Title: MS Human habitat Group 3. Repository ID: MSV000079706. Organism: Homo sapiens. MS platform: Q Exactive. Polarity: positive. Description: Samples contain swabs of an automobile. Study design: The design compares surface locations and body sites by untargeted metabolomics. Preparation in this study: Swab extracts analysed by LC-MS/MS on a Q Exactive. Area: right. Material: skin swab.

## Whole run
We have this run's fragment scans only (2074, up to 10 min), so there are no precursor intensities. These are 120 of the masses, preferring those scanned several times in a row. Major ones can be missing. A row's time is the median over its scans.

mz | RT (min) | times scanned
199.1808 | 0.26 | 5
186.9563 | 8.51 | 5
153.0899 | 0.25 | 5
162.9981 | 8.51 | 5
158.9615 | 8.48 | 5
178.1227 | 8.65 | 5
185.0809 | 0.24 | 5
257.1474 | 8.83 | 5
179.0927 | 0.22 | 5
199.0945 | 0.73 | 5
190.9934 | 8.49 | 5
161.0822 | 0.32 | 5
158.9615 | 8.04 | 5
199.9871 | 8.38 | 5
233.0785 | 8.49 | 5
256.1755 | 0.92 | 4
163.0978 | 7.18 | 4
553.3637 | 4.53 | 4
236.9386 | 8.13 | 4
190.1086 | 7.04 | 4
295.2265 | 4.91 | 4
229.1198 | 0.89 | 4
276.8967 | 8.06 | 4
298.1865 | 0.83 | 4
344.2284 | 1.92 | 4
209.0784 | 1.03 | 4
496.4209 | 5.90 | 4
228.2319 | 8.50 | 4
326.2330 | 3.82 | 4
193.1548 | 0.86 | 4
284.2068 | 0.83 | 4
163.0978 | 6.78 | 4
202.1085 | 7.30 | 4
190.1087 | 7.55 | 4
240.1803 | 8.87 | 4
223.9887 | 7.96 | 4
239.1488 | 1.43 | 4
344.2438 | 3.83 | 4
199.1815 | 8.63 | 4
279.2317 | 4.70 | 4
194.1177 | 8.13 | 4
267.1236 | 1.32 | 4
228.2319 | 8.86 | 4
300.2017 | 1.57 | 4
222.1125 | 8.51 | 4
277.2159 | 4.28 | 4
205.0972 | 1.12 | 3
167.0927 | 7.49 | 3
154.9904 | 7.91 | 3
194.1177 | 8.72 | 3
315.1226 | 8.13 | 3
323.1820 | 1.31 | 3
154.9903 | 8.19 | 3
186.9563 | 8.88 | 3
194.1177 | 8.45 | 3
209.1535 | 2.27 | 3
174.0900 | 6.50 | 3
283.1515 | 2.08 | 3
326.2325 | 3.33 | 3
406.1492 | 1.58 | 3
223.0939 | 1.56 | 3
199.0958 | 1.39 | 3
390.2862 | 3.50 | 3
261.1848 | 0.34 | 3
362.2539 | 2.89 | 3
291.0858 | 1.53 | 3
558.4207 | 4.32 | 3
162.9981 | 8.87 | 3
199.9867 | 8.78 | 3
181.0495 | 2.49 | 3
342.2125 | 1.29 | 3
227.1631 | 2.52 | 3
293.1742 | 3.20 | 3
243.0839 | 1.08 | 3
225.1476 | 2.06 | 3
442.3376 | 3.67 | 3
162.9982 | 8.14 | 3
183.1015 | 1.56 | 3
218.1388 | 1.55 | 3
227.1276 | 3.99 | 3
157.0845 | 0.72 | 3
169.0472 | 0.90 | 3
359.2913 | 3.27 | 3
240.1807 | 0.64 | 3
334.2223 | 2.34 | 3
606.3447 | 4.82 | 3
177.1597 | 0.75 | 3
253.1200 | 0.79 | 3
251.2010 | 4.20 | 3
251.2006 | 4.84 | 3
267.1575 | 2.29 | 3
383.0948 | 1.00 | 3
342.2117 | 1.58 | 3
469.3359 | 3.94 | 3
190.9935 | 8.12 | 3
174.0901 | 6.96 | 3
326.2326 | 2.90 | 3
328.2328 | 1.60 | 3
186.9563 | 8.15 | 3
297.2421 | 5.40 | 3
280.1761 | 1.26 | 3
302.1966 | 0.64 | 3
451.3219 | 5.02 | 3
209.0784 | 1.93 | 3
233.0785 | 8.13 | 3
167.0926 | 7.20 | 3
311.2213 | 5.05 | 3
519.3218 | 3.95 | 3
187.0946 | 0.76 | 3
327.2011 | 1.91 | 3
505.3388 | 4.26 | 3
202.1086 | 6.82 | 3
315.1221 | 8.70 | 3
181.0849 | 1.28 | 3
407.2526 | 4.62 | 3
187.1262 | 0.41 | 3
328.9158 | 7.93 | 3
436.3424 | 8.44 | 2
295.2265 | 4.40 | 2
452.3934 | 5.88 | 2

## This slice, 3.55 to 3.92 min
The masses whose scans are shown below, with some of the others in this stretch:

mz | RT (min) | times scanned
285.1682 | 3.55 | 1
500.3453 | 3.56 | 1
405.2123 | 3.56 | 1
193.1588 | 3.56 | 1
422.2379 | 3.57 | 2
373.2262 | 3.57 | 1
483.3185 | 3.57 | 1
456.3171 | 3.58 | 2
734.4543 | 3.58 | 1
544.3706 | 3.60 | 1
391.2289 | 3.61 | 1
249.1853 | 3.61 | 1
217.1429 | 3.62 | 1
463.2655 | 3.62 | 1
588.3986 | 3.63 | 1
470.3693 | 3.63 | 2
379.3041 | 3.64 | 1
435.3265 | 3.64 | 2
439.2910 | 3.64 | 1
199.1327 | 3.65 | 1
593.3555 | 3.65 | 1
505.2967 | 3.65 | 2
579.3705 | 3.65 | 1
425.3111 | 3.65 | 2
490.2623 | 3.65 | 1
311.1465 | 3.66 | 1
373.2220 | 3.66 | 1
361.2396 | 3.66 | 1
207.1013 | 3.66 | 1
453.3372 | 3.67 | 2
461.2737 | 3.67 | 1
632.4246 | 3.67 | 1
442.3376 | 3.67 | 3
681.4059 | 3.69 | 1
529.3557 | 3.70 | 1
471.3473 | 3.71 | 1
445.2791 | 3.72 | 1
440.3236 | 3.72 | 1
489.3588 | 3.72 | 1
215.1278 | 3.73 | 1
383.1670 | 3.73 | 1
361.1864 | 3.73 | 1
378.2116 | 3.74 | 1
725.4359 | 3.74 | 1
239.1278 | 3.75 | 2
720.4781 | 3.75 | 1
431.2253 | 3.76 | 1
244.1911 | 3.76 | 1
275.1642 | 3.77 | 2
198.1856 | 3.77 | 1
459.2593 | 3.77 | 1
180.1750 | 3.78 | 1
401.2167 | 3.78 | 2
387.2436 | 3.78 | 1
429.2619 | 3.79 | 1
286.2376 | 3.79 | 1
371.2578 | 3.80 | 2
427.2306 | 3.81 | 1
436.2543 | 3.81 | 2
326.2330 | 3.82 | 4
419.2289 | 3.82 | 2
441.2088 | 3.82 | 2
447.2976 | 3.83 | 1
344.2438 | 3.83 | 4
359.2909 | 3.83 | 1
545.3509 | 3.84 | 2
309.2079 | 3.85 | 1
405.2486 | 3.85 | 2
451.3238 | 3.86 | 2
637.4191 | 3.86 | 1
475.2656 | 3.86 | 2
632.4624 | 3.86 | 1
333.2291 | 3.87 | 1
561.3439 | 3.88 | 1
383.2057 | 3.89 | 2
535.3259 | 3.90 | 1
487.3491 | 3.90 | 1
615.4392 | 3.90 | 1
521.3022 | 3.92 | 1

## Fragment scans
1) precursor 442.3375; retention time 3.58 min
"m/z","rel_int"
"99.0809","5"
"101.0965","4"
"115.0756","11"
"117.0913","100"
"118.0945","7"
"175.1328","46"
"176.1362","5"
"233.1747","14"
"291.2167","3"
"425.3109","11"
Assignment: Likely PPG (7), CC(O)COC(C)COC(C)COC(C)COC(C)COC(C)COC(C)CO (C21H44O8, [M+NH4]+).
Candidates for C21H44O8 [M+NH4]+, with the chance of each: PPG (7), CC(O)COC(C)COC(C)COC(C)COC(C)COC(C)COC(C)CO 0.76; CC(O)COCC(C)OCC(C)OCC(C)OCC(C)OCC(C)OCC(C)O 0.04; other 0.20
Peaks: 425.3109 = C21H45O8+ (NH3 lost); 233.1747 = C12H25O4+; 175.1328 = C9H19O3+; 117.0913 = C6H13O2+; 115.0756 = C6H11O2+; 99.0809 = C6H11O+

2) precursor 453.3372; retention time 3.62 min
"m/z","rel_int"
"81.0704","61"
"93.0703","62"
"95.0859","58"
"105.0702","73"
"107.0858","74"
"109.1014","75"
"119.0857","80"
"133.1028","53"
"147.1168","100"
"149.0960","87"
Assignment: C30H45O3+; most likely C30H44O3 as [M+H]+. No structure assigned.
Peaks: 149.0960 = C10H13O+; 147.1168 = C11H15+; 119.0857 = C9H11+; 109.1014 = C8H13+; 107.0858 = C8H11+; 105.0702 = C8H9+; 95.0859 = C7H11+; 93.0703 = C7H9+; 81.0704 = C6H9+

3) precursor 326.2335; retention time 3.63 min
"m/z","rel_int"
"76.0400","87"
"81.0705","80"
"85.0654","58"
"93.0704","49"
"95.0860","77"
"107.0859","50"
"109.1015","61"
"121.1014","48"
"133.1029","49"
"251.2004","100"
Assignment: A weak lead: FA 16:2;O amide of glycine, C18H31NO4, [M+H]+.
Peaks: 251.2004 = C16H27O2+ (C2H5NO2 lost); 121.1014 = C9H13+; 109.1015 = C8H13+; 107.0859 = C8H11+; 95.0860 = C7H11+; 93.0704 = C7H9+; 85.0654 = C5H9O+; 81.0705 = C6H9+; 76.0400 = C2H6NO2+

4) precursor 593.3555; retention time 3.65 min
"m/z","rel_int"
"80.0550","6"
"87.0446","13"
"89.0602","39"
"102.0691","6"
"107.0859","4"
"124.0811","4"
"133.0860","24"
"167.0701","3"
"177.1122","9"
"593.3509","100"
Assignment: Ion formula probably C29H53O12+. This scan alone may not settle the call.
Candidates for C29H52O12 [M+H]+, with the chance of each: CCC(C=C(C)C1CC(OC)CC(O)C(C)(C)C2(O)OC(CC(OC)C(OCOC)C(=O)O1)CC(OC)C2O)CO 0.24; CC1OC(OC2C(C)OC(OC3C(C)OC(OC4C(C)OC(O)C(C)C4O)C(C)C3O)C(C)C2C)C(C)C(O)C1O 0.05; COC1CC(C)OC(C)C1OC1CC(OC)C(OC2CC(CO)C(OC3CC(CO)C(O)C(C)O3)C(C)O2)C(C)O1 0.05; COC1CC(OC2C(C)OC(OC3C(C)OC(OC4C(C)OC(C)CC4OC)CC3OC)CC2OC)OC(C)C1O 0.03; other 0.63
Peaks: 593.3509 = precursor; 177.1122 = C8H17O4+; 167.0701 = C9H11O3+; 107.0859 = C8H11+; 89.0602 = C4H9O2+; 87.0446 = C4H7O2+

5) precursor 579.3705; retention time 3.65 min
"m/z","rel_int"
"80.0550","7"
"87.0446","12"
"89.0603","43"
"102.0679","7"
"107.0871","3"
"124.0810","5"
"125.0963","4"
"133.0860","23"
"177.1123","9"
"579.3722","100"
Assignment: C27H56NaO11+; most likely C27H56O11 as [M+Na]+. No structure assigned. This ion alone may not settle the call.
Peaks: 579.3722 = precursor; 177.1123 = C8H17O4+; 125.0963 = C8H13O+; 89.0603 = C4H9O2+; 87.0446 = C4H7O2+

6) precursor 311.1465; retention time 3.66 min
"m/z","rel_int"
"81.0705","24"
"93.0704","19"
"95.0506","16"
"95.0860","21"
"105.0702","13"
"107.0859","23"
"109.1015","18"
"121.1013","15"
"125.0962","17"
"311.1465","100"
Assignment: Composition C14H24NaO6+; not identified further. This ion alone may not settle the call.
Peaks: 311.1465 = precursor; 125.0962 = C8H13O+; 121.1013 = C9H13+; 109.1015 = C8H13+; 107.0859 = C8H11+; 105.0702 = C8H9+; 95.0860 = C7H11+; 93.0704 = C7H9+; 81.0705 = C6H9+

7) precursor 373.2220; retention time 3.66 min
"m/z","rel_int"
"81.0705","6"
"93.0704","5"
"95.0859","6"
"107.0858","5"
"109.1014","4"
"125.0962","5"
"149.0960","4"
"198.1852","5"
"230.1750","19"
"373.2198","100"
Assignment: Small ions: 109.1014 C8H13+, 107.0858 C8H11+, 95.0859 C7H11+, 93.0704 C7H9+, 81.0705 C6H9+.

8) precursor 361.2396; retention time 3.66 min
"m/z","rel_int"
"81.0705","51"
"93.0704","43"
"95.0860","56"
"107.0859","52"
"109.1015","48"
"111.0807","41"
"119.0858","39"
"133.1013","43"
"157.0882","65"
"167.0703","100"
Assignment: Composition C22H33O4+; not identified further.
Peaks: 167.0703 = C9H11O3+; 119.0858 = C9H11+; 111.0807 = C7H11O+; 109.1015 = C8H13+; 107.0859 = C8H11+; 95.0860 = C7H11+; 93.0704 = C7H9+; 81.0705 = C6H9+

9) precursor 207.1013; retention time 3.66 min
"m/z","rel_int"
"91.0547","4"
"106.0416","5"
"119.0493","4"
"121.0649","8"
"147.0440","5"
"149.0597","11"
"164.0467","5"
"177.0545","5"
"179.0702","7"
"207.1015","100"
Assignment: Composition C12H15O3+; not identified further.
Peaks: 207.1015 = precursor; 179.0702 = C10H11O3+ (C2H4 lost); 177.0545 = C10H9O3+ (C2H6 lost); 164.0467 = C9H8O3+•; 149.0597 = C9H9O2+ (C3H6O lost); 147.0440 = C9H7O2+ (C3H8O lost); 121.0649 = C8H9O+ (C4H6O2 lost); 119.0493 = C8H7O+ (C4H8O2 lost); 106.0416 = C7H6O+•; 91.0547 = C7H7+

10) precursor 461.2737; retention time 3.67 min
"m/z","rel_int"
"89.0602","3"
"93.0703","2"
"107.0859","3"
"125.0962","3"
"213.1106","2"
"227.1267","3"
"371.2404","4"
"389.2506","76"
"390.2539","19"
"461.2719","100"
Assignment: C21H42NaO9+; most likely C21H42O9 as [M+Na]+. No structure assigned. This scan alone may not settle the call.
Candidates for C21H42O9 [M+Na]+, with the chance of each: CCCCCCOCCOCCOCCOCCOCCOCCOCCC(=O)O 0.31; CC(O)COC(C)COC(C)COC(C)COC(C)COC(C)COCCC(=O)O 0.14; other 0.55
Peaks: 461.2719 = precursor; 389.2506 = C18H38NaO7+ (C3H4O2 lost); 371.2404 = C18H36NaO6+ (C3H6O3 lost); 227.1267 = C10H20NaO4+; 125.0962 = C8H13O+; 107.0859 = C8H11+; 89.0602 = C4H9O2+

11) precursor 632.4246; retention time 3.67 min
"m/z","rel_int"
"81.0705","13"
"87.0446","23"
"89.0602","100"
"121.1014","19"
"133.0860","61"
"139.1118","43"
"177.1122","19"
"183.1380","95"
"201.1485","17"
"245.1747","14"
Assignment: C29H62NO13+; most likely C29H58O13 as [M+NH4]+. No structure assigned.
Peaks: 245.1747 = C13H25O4+; 201.1485 = C11H21O3+; 183.1380 = C11H19O2+; 177.1122 = C8H17O4+; 139.1118 = C9H15O+; 121.1014 = C9H13+; 89.0602 = C4H9O2+; 87.0446 = C4H7O2+; 81.0705 = C6H9+

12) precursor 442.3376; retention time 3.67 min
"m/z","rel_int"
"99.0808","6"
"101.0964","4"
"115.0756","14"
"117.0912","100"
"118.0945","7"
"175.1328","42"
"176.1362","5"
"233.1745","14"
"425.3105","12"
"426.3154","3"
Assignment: Likely PPG (7), CC(O)COC(C)COC(C)COC(C)COC(C)COC(C)COC(C)CO (C21H44O8, [M+NH4]+).
Candidates for C21H44O8 [M+NH4]+, with the chance of each: PPG (7), CC(O)COC(C)COC(C)COC(C)COC(C)COC(C)COC(C)CO 0.76; CC(O)COCC(C)OCC(C)OCC(C)OCC(C)OCC(C)OCC(C)O 0.04; other 0.20
Peaks: 425.3105 = C21H45O8+ (NH3 lost); 233.1745 = C12H25O4+; 175.1328 = C9H19O3+; 117.0912 = C6H13O2+; 115.0756 = C6H11O2+; 99.0808 = C6H11O+

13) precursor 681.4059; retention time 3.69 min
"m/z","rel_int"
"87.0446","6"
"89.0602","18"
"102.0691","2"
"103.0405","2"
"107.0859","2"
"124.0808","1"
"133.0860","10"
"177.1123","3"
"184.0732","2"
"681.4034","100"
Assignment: C31H62NaO14+; most likely C31H62O14 as [M+Na]+. No structure assigned. This ion alone may not settle the call.
Peaks: 681.4034 = precursor; 177.1123 = C8H17O4+; 107.0859 = C8H11+; 89.0602 = C4H9O2+; 87.0446 = C4H7O2+

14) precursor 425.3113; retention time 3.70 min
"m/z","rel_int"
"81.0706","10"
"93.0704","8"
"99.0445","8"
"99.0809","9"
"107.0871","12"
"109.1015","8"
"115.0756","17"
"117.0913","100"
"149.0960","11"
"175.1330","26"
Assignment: Appears at about the same time as scan 1, and together they fit one molecule, C21H44O8, as [M+NH4]+ there and [M+H]+ here. Likely PPG (7), CC(O)COC(C)COC(C)COC(C)COC(C)COC(C)COC(C)CO or a close isomer (C21H44O8, [M+H]+).
Candidates for C21H44O8 [M+H]+, with the chance of each: PPG (7), CC(O)COC(C)COC(C)COC(C)COC(C)COC(C)COC(C)CO 0.33; OCCCOCCCOCCCOCCCOCCCOCCCOCCCO 0.05; CC(O)COCC(C)OCC(C)OCC(C)OCC(C)OCC(C)OCC(C)O 0.04; other 0.58
Peaks: 175.1330 = C9H19O3+; 149.0960 = C10H13O+; 117.0913 = C6H13O2+; 115.0756 = C6H11O2+; 109.1015 = C8H13+; 99.0809 = C6H11O+; 99.0445 = C5H7O2+; 93.0704 = C7H9+; 81.0706 = C6H9+

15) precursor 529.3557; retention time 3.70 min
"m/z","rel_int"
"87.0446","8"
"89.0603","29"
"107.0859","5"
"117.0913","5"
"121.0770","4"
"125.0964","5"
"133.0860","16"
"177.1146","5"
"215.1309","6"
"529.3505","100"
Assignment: Small ions: 125.0964 C8H13O+, 117.0913 C6H13O2+, 107.0859 C8H11+, 89.0603 C4H9O2+, 87.0446 C4H7O2+.

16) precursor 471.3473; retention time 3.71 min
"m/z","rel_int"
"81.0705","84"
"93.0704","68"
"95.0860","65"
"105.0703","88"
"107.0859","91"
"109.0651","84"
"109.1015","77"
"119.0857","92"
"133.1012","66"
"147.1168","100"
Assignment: C30H47O4+; most likely C30H46O4 as [M+H]+. No structure assigned.
Peaks: 147.1168 = C11H15+; 119.0857 = C9H11+; 109.1015 = C8H13+; 109.0651 = C7H9O+; 107.0859 = C8H11+; 105.0703 = C8H9+; 95.0860 = C7H11+; 93.0704 = C7H9+; 81.0705 = C6H9+

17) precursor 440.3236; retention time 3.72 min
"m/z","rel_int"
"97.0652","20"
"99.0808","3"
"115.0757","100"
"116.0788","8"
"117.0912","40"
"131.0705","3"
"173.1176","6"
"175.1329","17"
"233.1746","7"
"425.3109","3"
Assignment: Ion formula probably C21H46NO8+. This scan alone may not settle the call.
Peaks: 233.1746 = C12H25O4+; 175.1329 = C9H19O3+; 173.1176 = C9H17O3+; 117.0912 = C6H13O2+; 115.0757 = C6H11O2+; 97.0652 = C6H9O+

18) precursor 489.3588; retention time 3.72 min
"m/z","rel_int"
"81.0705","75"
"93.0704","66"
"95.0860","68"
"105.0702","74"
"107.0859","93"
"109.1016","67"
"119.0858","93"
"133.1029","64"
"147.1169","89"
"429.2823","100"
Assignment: Ion formula probably C30H49O5+. This ion alone may not settle the call.
Peaks: 147.1169 = C11H15+; 119.0858 = C9H11+; 109.1016 = C8H13+; 107.0859 = C8H11+; 105.0702 = C8H9+; 95.0860 = C7H11+; 93.0704 = C7H9+; 81.0705 = C6H9+

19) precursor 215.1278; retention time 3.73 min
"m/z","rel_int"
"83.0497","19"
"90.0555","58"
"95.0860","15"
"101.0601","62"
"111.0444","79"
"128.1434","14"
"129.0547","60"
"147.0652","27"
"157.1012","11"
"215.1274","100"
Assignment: Composition C11H19O4+; not identified further. May be an in-source fragment.
Peaks: 215.1274 = precursor; 147.0652 = C6H11O4+ (C5H8 lost); 129.0547 = C6H9O3+ (C5H10O lost); 111.0444 = C6H7O2+; 101.0601 = C5H9O2+; 95.0860 = C7H11+; 83.0497 = C5H7O+

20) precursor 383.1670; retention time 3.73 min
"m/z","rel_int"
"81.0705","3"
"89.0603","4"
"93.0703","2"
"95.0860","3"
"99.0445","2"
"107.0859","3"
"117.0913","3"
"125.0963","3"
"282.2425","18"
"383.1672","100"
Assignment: C17H28NaO8+; most likely C17H28O8 as [M+Na]+. No structure assigned. This ion alone may not settle the call.
Peaks: 383.1672 = precursor; 125.0963 = C8H13O+; 117.0913 = C6H13O2+; 107.0859 = C8H11+; 99.0445 = C5H7O2+; 95.0860 = C7H11+; 93.0703 = C7H9+; 89.0603 = C4H9O2+; 81.0705 = C6H9+

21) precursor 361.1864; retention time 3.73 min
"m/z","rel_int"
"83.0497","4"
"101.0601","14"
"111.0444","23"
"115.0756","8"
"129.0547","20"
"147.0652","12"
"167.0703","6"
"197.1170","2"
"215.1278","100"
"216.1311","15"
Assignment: Appears at about the same time as scan 20, and the two masses fit one molecule, C17H28O8, as [M+Na]+ there and [M+H]+ here. That would make the ion C17H29O8+.
Candidates for C17H28O8 [M+H]+, with the chance of each: CC(C)(COC(=O)CCCCC(=O)O)COC(=O)CCCCC(=O)O 0.46; 6-[5-(5-carboxypentanoyloxy)pentoxy]-6-oxohexanoic acid, O=C(O)CCCCC(=O)OCCCCCOC(=O)CCCCC(=O)O 0.10; 6-[3-(5-carboxypentanoyloxy)pentoxy]-6-oxohexanoic acid, CCC(CCOC(=O)CCCCC(=O)O)OC(=O)CCCCC(=O)O 0.09; 6-[2-(5-carboxypentanoyloxy)pentoxy]-6-oxohexanoic acid, CCCC(COC(=O)CCCCC(=O)O)OC(=O)CCCCC(=O)O 0.05; 6-[4-(5-carboxypentanoyloxy)pentoxy]-6-oxohexanoic acid, CC(CCCOC(=O)CCCCC(=O)O)OC(=O)CCCCC(=O)O 0.04; other 0.26
Peaks: 215.1278 = C11H19O4+; 167.0703 = C9H11O3+; 147.0652 = C6H11O4+; 129.0547 = C6H9O3+; 115.0756 = C6H11O2+; 111.0444 = C6H7O2+; 101.0601 = C5H9O2+

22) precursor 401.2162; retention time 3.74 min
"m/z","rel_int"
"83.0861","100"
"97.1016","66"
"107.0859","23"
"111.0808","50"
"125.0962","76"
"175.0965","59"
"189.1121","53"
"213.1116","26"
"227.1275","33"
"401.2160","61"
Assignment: Ion formula probably C20H33O8+.
Peaks: 401.2160 = precursor; 227.1275 = C12H19O4+; 213.1116 = C11H17O4+; 189.1121 = C9H17O4+; 175.0965 = C8H15O4+; 125.0962 = C8H13O+; 111.0808 = C7H11O+; 107.0859 = C8H11+; 97.1016 = C7H13+; 83.0861 = C6H11+

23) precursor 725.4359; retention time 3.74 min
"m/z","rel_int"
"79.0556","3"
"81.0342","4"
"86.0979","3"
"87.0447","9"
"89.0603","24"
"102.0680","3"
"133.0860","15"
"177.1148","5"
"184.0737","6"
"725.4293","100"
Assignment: Small ions: 89.0603 C4H9O2+, 87.0447 C4H7O2+, 81.0342 C5H5O+.

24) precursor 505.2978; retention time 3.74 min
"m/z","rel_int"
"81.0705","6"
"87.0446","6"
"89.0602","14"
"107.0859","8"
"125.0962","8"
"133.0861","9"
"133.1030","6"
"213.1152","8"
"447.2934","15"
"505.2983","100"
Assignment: C23H46NaO10+; most likely C23H46O10 as [M+Na]+. No structure assigned. This ion alone may not settle the call.
Peaks: 505.2983 = precursor; 447.2934 = C21H44NaO8+ (C2H2O2 lost); 125.0962 = C8H13O+; 107.0859 = C8H11+; 89.0602 = C4H9O2+; 87.0446 = C4H7O2+; 81.0705 = C6H9+

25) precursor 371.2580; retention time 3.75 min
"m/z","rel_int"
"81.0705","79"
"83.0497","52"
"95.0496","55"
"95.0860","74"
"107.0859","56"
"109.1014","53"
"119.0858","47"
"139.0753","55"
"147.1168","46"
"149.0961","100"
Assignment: C24H35O3+; most likely C24H34O3 as [M+H]+. No structure assigned.
Peaks: 149.0961 = C10H13O+; 147.1168 = C11H15+; 139.0753 = C8H11O2+; 119.0858 = C9H11+; 109.1014 = C8H13+; 107.0859 = C8H11+; 95.0860 = C7H11+; 95.0496 = C6H7O+; 83.0497 = C5H7O+; 81.0705 = C6H9+

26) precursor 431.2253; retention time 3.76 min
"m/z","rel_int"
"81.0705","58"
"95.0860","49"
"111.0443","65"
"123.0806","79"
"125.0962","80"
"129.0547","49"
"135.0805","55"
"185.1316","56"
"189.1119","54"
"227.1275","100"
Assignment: Ion formula probably C21H35O9+. This scan alone may not settle the call.
Peaks: 227.1275 = C12H19O4+; 189.1119 = C9H17O4+; 135.0805 = C9H11O+; 129.0547 = C6H9O3+; 125.0962 = C8H13O+; 123.0806 = C8H11O+; 111.0443 = C6H7O2+; 95.0860 = C7H11+; 81.0705 = C6H9+

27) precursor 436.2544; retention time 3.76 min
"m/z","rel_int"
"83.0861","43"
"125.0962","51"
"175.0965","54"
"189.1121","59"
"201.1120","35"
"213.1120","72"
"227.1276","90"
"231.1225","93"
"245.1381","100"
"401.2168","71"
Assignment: Ion formula probably C20H38NO9+.
Peaks: 401.2168 = C20H33O8+ (H2O + NH3 lost); 245.1381 = C12H21O5+; 231.1225 = C11H19O5+; 227.1276 = C12H19O4+; 213.1120 = C11H17O4+; 201.1120 = C10H17O4+; 189.1121 = C9H17O4+; 175.0965 = C8H15O4+; 125.0962 = C8H13O+; 83.0861 = C6H11+

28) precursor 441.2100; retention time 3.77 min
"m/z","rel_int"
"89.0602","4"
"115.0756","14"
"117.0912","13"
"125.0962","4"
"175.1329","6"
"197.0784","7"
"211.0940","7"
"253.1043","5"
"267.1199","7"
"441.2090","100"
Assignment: Ion formula probably C20H34NaO9+.
Peaks: 441.2090 = precursor; 267.1199 = C12H20NaO5+; 253.1043 = C11H18NaO5+; 211.0940 = C9H16NaO4+; 197.0784 = C8H14NaO4+; 175.1329 = C9H19O3+; 125.0962 = C8H13O+; 117.0912 = C6H13O2+; 115.0756 = C6H11O2+; 89.0602 = C4H9O2+

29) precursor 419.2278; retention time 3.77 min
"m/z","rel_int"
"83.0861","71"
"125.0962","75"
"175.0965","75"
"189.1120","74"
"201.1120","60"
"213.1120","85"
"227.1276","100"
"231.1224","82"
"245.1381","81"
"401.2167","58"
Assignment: Ion formula probably C20H35O9+.
Peaks: 401.2167 = C20H33O8+ (H2O lost); 245.1381 = C12H21O5+; 231.1224 = C11H19O5+; 227.1276 = C12H19O4+; 213.1120 = C11H17O4+; 201.1120 = C10H17O4+; 189.1120 = C9H17O4+; 175.0965 = C8H15O4+; 125.0962 = C8H13O+; 83.0861 = C6H11+

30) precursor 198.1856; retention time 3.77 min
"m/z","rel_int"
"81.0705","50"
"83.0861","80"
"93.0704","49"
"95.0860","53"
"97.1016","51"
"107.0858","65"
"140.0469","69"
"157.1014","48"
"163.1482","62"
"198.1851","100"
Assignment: C12H24NO+; most likely C12H23NO as [M+H]+. No structure assigned.
Peaks: 198.1851 = precursor; 163.1482 = C12H19+ (H2O + NH3 lost); 107.0858 = C8H11+; 97.1016 = C7H13+; 95.0860 = C7H11+; 93.0704 = C7H9+; 83.0861 = C6H11+; 81.0705 = C6H9+

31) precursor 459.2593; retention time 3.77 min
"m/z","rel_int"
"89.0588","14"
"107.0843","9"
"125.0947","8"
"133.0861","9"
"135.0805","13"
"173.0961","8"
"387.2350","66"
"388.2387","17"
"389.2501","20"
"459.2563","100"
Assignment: No confident match or formula.

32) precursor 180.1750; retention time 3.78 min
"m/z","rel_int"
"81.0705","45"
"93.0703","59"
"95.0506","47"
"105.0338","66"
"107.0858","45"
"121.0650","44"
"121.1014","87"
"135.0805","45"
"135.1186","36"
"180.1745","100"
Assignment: Composition C12H22N+; not identified further. May be an in-source fragment. Much of the strong signal is not assigned to this ion.

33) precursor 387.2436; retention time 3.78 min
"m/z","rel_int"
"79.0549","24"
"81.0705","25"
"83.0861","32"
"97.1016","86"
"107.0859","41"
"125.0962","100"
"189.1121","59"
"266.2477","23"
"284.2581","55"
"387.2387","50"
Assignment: Small ions: 107.0859 C8H11+, 97.1016 C7H13+, 83.0861 C6H11+, 81.0705 C6H9+, 79.0549 C6H7+.

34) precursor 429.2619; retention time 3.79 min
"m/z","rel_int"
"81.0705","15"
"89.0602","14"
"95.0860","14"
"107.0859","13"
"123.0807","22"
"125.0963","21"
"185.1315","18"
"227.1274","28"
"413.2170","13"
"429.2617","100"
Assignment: Ion formula probably C24H38NaO5+.
Peaks: 429.2617 = precursor; 227.1274 = C12H19O4+; 125.0963 = C8H13O+; 123.0807 = C8H11O+; 107.0859 = C8H11+; 95.0860 = C7H11+; 81.0705 = C6H9+

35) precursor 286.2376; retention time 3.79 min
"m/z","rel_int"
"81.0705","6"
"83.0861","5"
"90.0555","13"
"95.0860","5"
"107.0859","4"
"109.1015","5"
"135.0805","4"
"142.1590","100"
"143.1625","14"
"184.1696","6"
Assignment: Ion formula probably C16H32NO3+.
Peaks: 184.1696 = C11H22NO+; 142.1590 = C9H20N+; 135.0805 = C9H11O+; 109.1015 = C8H13+; 107.0859 = C8H11+; 95.0860 = C7H11+; 90.0555 = C3H8NO2+; 83.0861 = C6H11+; 81.0705 = C6H9+

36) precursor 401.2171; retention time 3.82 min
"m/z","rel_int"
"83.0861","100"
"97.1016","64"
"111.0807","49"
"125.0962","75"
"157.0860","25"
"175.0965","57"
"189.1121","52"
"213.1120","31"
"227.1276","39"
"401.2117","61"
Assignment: Ranked ion formulas (unconfirmed): C20H33O8+ 0.86. The first would be C20H32O8 as [M+H]+. If C20H33O8+: peaks explained: 227.1276 C12H19O4+, 213.1120 C11H17O4+, 189.1121 C9H17O4+, 175.0965 C8H15O4+, 157.0860 C8H13O3+, 125.0962 C8H13O+, 111.0807 C7H11O+, 97.1016 C7H13+, 83.0861 C6H11+.

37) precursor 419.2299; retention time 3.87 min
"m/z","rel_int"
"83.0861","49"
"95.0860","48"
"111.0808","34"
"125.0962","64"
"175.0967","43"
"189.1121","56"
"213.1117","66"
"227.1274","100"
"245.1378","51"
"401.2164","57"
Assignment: Ion formula probably C20H35O9+.
Peaks: 401.2164 = C20H33O8+ (H2O lost); 245.1378 = C12H21O5+; 227.1274 = C12H19O4+; 213.1117 = C11H17O4+; 189.1121 = C9H17O4+; 175.0967 = C8H15O4+; 125.0962 = C8H13O+; 111.0808 = C7H11O+; 95.0860 = C7H11+; 83.0861 = C6H11+

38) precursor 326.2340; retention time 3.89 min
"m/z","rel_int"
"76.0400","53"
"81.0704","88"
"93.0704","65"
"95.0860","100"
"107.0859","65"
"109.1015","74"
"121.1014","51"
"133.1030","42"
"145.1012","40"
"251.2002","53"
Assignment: Small ions: 121.1014 C9H13+, 109.1015 C8H13+, 107.0859 C8H11+, 95.0860 C7H11+, 93.0704 C7H9+, 81.0704 C6H9+, 76.0400 C2H6NO2+. Ranked ion formulas (unconfirmed): C18H32NO4+ 0.22.

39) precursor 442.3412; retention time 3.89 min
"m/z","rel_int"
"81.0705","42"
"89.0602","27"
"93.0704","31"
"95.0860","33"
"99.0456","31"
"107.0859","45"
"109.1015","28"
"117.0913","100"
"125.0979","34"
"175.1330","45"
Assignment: Small ions: 117.0913 C6H13O2+, 109.1015 C8H13+, 107.0859 C8H11+, 95.0860 C7H11+, 93.0704 C7H9+, 89.0602 C4H9O2+, 81.0705 C6H9+.

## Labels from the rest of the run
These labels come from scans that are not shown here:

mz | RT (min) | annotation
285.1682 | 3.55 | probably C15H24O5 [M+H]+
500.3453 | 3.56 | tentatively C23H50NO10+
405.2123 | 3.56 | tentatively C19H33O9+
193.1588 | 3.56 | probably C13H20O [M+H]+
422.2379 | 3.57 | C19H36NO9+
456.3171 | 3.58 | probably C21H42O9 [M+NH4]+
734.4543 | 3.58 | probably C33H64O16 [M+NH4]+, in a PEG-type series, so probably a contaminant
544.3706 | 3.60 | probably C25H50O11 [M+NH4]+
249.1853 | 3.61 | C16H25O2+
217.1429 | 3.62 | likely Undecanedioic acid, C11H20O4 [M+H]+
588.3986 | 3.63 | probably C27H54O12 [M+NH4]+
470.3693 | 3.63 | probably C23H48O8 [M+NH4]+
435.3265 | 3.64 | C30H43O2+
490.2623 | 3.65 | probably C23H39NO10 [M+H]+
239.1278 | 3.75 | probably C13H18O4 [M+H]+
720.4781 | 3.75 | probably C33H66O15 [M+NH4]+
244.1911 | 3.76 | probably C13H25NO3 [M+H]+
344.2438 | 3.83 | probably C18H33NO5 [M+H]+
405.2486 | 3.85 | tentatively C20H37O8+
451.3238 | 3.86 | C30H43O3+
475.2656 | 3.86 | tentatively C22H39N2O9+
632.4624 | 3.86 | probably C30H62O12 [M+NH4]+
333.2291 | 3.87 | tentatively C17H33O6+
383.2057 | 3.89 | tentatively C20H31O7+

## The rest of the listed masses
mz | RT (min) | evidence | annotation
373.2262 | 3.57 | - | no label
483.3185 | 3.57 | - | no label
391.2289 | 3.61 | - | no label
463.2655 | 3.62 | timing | probably [M+K]+ of the molecule that gives 425.3111 (likely PPG (7) or an isomer), usually a lab contaminant
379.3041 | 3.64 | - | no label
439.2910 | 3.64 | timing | probably [M+H]+ of the molecule that gives 461.2737 (C21H42O9)
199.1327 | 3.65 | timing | probably [M+H-H2O]+ of the molecule that gives 217.1429 (likely Undecanedioic acid)
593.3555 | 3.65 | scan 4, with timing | tentatively C29H53O12+, though it may just be [M+Na]+ of the molecule that gives 588.3986 (C27H54O12)
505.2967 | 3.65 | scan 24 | probably C23H46O10 [M+Na]+
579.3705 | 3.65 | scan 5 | probably C27H56O11 [M+Na]+
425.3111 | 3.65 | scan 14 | likely PPG (7) or an isomer, C21H44O8 [M+H]+, usually a lab contaminant
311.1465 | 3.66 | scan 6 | probably C14H24NaO6+
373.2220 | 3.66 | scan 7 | no label
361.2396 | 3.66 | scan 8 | C22H33O4+
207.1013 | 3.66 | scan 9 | C12H15O3+
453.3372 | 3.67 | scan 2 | probably C30H44O3 [M+H]+
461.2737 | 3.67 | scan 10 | probably C21H42O9 [M+Na]+
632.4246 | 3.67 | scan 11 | probably C29H58O13 [M+NH4]+
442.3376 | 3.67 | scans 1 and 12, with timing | probably [M+NH4]+ of the molecule that gives 425.3111 (likely PPG (7) or an isomer), usually a lab contaminant
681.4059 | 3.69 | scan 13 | probably C31H62O14 [M+Na]+
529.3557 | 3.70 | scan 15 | no label
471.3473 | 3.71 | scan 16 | probably C30H46O4 [M+H]+
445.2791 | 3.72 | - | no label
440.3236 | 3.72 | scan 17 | tentatively C21H46NO8+
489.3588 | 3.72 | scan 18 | tentatively C30H49O5+
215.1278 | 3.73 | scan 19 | C11H19O4+
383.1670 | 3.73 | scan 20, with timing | probably [M+Na]+ of the molecule that gives 361.1864 (C17H28O8)
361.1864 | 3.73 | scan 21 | probably C17H28O8 [M+H]+
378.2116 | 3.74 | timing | probably [M+NH4]+ of the molecule that gives 361.1864 (C17H28O8)
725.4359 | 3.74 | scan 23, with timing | probably [M+Na]+ of the molecule that gives 720.4781 (C33H66O15)
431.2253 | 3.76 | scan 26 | tentatively C21H35O9+
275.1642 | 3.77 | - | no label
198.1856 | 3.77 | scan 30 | probably C12H23NO [M+H]+
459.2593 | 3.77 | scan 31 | no label
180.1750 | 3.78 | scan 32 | probably C12H22N+ (the spectrum may be mixed)
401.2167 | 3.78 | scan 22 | tentatively C20H33O8+
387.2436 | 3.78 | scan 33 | no label
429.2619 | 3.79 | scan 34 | tentatively C24H38NaO5+
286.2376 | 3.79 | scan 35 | tentatively C16H32NO3+
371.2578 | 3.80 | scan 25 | probably C24H34O3 [M+H]+
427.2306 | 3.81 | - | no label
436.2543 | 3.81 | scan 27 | tentatively C20H38NO9+
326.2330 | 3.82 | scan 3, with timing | tentatively FA 16:2;O amide of glycine, C18H31NO4 [M+H]+, though it may just be [M+H-H2O]+ of the molecule that gives 344.2438 (C18H33NO5)
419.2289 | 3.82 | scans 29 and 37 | tentatively C20H35O9+
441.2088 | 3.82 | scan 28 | tentatively C20H34NaO9+
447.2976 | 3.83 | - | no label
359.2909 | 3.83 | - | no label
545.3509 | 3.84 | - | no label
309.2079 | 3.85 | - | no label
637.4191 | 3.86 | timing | probably [M+Na]+ of the molecule that gives 632.4624 (C30H62O12)
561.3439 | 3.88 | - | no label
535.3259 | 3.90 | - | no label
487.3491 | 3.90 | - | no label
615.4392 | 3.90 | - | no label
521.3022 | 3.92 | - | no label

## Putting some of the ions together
- At 3.62 min, 2 masses probably come from one molecule, likely Undecanedioic acid (C11H20O4): 217.1429 [M+H]+ and 199.1327 [M+H-H2O]+.
- At 3.65 min, 3 masses probably come from one molecule, likely PPG (7) or an isomer (C21H44O8), usually a lab contaminant: 425.3111 [M+H]+, 442.3376 [M+NH4]+ and 463.2655 [M+K]+.
- At 3.67 min, 2 masses probably come from one molecule, C21H42O9: 461.2737 [M+Na]+ and 439.2910 [M+H]+.
- At 3.73 min, 3 masses probably come from one molecule, C17H28O8: 361.1864 [M+H]+, 383.1670 [M+Na]+ and 378.2116 [M+NH4]+.
- At 3.75 min, 2 masses probably come from one molecule, C33H66O15: 720.4781 [M+NH4]+ and 725.4359 [M+Na]+.
- At 3.86 min, 2 masses probably come from one molecule, C30H62O12: 632.4624 [M+NH4]+ and 637.4191 [M+Na]+.